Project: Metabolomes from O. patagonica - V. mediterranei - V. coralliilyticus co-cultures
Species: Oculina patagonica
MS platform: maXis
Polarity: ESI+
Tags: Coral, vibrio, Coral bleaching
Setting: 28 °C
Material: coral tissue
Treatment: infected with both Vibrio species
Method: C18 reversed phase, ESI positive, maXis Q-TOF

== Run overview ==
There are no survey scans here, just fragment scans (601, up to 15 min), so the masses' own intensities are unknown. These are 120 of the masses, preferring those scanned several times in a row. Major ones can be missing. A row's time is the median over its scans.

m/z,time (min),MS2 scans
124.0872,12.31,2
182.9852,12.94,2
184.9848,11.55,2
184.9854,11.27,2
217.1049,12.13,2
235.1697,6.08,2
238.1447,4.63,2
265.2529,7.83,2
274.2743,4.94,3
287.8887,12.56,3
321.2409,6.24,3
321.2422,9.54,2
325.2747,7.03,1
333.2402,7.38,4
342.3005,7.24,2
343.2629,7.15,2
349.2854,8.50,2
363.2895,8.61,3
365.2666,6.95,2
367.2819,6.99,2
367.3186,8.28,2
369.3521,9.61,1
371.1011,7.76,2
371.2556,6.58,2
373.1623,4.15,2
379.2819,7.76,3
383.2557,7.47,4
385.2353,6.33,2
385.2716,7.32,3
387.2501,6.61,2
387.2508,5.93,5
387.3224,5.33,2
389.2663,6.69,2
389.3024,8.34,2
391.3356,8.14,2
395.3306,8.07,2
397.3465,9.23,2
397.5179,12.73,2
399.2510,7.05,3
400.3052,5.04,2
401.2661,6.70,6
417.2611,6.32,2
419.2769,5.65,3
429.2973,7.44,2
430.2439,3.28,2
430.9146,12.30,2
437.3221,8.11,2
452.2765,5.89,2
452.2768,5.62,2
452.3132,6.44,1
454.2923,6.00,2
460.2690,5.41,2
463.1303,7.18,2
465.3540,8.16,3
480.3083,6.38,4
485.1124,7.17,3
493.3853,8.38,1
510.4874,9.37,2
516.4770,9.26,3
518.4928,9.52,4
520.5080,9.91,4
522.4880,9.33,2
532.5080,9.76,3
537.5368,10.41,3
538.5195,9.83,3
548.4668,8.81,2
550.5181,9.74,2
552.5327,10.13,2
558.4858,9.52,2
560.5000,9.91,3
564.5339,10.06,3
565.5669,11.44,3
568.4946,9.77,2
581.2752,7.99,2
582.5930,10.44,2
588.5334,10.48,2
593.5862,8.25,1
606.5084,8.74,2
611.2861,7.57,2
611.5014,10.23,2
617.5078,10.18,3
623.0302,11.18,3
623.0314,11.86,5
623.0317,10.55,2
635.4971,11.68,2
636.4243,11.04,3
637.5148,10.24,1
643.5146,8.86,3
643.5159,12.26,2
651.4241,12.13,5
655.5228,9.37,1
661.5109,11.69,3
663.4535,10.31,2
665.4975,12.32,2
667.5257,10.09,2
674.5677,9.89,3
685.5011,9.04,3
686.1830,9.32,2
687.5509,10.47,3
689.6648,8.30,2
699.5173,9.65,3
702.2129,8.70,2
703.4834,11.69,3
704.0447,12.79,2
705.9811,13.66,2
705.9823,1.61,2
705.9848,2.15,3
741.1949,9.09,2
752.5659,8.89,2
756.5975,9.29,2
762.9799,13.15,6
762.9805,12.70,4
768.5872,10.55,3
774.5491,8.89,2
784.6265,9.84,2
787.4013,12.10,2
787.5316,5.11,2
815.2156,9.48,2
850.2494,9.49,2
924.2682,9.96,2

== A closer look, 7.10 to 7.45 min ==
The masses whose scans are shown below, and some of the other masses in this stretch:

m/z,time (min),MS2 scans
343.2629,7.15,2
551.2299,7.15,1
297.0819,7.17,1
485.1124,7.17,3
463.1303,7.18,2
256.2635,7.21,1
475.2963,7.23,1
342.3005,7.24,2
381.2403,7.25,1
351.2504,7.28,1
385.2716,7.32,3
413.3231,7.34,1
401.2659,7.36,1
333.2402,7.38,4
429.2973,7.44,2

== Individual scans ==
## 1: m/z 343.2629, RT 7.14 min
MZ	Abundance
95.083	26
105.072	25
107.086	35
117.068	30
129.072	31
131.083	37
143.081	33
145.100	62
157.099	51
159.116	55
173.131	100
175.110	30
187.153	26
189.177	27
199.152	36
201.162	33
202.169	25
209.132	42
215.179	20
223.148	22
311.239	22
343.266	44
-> Best ion formula, uncertain: C23H35O2+. A better scan would help confirm this. Some main peaks are unassigned, so the spectrum may be mixed.

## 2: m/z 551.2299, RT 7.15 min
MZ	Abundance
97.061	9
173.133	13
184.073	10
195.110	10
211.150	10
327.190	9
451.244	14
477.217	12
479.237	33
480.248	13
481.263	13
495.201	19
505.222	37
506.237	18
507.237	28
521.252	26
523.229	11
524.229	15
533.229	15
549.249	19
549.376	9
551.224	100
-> Mass differences fit CH2O2 to 505.222. Low-mass fragments fit 173.133 C13H17+.

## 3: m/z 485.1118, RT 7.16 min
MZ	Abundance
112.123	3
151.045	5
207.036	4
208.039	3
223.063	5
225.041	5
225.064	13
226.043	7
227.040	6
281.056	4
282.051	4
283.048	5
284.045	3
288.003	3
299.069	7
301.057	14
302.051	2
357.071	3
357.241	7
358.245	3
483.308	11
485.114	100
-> Best ion formula, uncertain: C23H21F3N2NaO3S+. This ion alone may not settle the call.
Peak assignments:
- 151.045: C3H7F3N2Na+
- 226.043: C12H7F2NNa+
- 485.114: precursor

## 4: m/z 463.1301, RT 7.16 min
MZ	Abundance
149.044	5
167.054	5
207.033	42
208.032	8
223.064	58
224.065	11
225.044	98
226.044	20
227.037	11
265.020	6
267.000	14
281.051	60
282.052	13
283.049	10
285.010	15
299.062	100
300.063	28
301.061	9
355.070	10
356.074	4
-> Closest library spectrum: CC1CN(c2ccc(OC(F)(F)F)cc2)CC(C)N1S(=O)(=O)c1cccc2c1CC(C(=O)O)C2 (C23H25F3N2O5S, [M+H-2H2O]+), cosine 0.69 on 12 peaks; too weak to name it.

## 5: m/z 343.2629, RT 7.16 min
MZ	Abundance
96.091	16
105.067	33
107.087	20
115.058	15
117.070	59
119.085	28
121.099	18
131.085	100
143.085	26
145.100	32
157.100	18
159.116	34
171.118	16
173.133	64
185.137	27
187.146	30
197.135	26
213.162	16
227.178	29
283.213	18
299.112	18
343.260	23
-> Best ion formula, uncertain: C23H35O2+.

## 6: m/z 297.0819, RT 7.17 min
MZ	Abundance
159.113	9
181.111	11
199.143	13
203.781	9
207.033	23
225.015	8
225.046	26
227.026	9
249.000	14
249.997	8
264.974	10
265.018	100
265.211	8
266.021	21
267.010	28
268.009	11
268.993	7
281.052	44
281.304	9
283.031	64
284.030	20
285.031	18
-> Likely siloxane background ion. A better scan would help confirm this.

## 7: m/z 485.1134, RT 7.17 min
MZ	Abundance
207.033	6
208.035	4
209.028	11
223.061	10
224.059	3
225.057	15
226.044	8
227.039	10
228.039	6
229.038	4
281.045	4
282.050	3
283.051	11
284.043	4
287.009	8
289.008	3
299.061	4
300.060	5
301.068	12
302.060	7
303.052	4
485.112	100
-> Likely siloxane background ion.

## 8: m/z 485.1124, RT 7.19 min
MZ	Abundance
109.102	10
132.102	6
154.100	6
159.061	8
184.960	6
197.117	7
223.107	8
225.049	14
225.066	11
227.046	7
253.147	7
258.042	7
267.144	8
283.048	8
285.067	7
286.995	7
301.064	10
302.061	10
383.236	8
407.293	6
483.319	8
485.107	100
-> Low-mass fragments fit 109.102 C8H13+.

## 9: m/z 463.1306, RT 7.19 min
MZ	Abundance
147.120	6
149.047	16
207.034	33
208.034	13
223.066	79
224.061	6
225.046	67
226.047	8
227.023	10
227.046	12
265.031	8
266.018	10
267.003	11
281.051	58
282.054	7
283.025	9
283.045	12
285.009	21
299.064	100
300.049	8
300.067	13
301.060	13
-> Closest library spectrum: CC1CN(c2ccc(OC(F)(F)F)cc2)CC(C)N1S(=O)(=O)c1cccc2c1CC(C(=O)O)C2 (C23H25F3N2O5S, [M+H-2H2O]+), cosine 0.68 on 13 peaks; too weak to name it.

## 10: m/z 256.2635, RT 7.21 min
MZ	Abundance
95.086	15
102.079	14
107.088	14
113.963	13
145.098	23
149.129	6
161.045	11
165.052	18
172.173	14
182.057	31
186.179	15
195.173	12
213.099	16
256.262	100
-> Best ion formula, uncertain: C16H34NO+. A better scan would help confirm this. Some main peaks are unassigned, so the spectrum may be mixed.

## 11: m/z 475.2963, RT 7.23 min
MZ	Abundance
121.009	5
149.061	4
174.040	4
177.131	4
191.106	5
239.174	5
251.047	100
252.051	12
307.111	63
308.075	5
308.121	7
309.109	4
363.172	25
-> Likely formula C28H43O4P ([M+H]+, ion C28H44O4P+). Likely class: Organic phosphoric acids and derivatives. A better scan would help confirm this.
Peak assignments:
- 251.047: C12H12O4P+
- 307.111: C16H20O4P+
- 363.172: C20H28O4P+

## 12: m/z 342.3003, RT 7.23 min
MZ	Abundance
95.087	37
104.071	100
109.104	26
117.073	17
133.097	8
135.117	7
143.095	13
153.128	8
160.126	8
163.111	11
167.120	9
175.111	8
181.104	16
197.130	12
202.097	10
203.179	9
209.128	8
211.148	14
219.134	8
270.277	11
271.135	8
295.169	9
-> Likely formula C20H39NO3 ([M+H]+, ion C20H40NO3+). Likely class: Carboxylic acids and derivatives.
Peak assignments:
- 95.087: C7H11+
- 104.071: C4H10NO2+
- 135.117: C10H15+
- 153.128: C10H17O+
- 163.111: C11H15O+
- 175.111: C12H15O+
- 270.277: C17H36NO+ (loss of C3H4O2)

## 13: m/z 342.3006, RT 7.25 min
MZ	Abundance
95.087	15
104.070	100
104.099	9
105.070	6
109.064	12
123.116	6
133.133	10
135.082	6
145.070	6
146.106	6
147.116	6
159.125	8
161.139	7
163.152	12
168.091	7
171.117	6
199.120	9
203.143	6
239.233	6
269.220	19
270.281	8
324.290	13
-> The ion is C20H40NO3+.
Peak assignments:
- 95.087: C7H11+
- 104.070: C4H10NO2+
- 105.070: C8H9+
- 109.064: C7H9O+
- 123.116: C9H15+
- 135.082: C9H11O+
- 147.116: C11H15+
- 171.117: C13H15+
- 270.281: C17H36NO+ (loss of C3H4O2)
- 324.290: C20H38NO2+ (loss of H2O)

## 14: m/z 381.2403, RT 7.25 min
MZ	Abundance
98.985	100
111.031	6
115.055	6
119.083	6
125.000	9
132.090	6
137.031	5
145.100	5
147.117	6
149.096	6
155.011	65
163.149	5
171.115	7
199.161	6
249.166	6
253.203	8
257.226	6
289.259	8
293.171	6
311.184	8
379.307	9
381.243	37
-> Best ion formula, uncertain: C18H38O6P+.
Peak assignments:
- 98.985: H4O4P+
- 115.055: C9H7+
- 125.000: C2H6O4P+
- 145.100: C11H13+
- 147.117: C11H15+
- 149.096: C10H13O+
- 155.011: C3H8O5P+
- 163.149: C12H19+
- 381.243: precursor

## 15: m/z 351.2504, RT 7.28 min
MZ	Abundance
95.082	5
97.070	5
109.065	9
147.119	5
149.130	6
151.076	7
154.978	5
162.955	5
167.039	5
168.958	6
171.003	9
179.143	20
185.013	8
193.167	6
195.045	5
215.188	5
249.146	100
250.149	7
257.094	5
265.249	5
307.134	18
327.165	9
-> Best ion formula, uncertain: C21H35O4+. The call may need more than this one scan.

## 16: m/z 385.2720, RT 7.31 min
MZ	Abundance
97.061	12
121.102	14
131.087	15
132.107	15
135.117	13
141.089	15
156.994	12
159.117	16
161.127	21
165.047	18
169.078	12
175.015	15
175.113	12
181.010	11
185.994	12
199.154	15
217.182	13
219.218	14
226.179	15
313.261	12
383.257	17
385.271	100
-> Low-mass fragments fit 159.117 C12H15+, 135.117 C10H15+, 131.087 C10H11+, 121.102 C9H13+.

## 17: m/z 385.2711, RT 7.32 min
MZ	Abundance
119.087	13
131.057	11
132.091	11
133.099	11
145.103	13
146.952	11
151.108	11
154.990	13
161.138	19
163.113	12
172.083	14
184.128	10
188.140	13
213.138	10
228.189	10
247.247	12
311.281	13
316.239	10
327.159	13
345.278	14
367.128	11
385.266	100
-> Low-mass fragments fit 163.113 C11H15O+, 119.087 C9H11+.

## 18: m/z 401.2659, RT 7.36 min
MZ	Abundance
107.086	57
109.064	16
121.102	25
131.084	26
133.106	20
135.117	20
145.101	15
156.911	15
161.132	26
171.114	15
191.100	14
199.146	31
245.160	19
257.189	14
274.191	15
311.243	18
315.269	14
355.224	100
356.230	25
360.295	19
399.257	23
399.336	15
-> Mass differences fit C2H6O to 355.224. Low-mass fragments fit 135.117 C10H15+, 121.102 C9H13+, 107.086 C8H11+.

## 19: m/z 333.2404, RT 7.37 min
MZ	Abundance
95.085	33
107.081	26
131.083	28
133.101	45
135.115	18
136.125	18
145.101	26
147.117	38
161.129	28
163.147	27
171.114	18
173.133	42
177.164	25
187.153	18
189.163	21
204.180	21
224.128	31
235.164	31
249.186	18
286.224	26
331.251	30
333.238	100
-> Low-mass fragments fit 173.133 C13H17+, 147.117 C11H15+, 145.101 C11H13+, 133.101 C10H13+, 107.081 C3H11N2O2+.

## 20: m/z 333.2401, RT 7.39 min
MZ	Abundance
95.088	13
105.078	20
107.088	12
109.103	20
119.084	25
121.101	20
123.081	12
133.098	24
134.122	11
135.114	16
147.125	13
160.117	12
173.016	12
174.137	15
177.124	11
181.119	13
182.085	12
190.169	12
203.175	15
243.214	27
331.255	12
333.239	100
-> Low-mass fragments fit 147.125 C5H15N4O+, 121.101 C9H13+.

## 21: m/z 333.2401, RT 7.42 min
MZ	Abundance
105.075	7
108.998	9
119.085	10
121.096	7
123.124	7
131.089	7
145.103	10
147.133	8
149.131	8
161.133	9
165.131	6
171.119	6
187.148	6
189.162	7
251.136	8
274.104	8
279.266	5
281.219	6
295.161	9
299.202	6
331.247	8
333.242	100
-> Best ion formula, uncertain: C21H33O3+. A better scan would help confirm this.

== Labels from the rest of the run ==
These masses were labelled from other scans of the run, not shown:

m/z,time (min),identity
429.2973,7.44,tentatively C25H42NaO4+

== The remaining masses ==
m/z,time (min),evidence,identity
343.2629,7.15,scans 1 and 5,tentatively C23H35O2+ (the spectrum may be mixed)
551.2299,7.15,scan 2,unknown
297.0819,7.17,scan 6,probably a siloxane background ion
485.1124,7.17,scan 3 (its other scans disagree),tentatively C23H21F3N2NaO3S+
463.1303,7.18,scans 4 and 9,unknown
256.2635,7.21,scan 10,tentatively C16H34NO+ (the spectrum may be mixed)
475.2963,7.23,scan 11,probably C28H43O4P [M+H]+
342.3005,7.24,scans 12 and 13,probably C20H39NO3 [M+H]+
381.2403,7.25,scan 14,tentatively C18H38O6P+
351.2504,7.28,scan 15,tentatively C21H35O4+
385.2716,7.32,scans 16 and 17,unknown
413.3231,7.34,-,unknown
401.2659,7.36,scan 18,unknown
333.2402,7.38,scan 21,tentatively C21H33O3+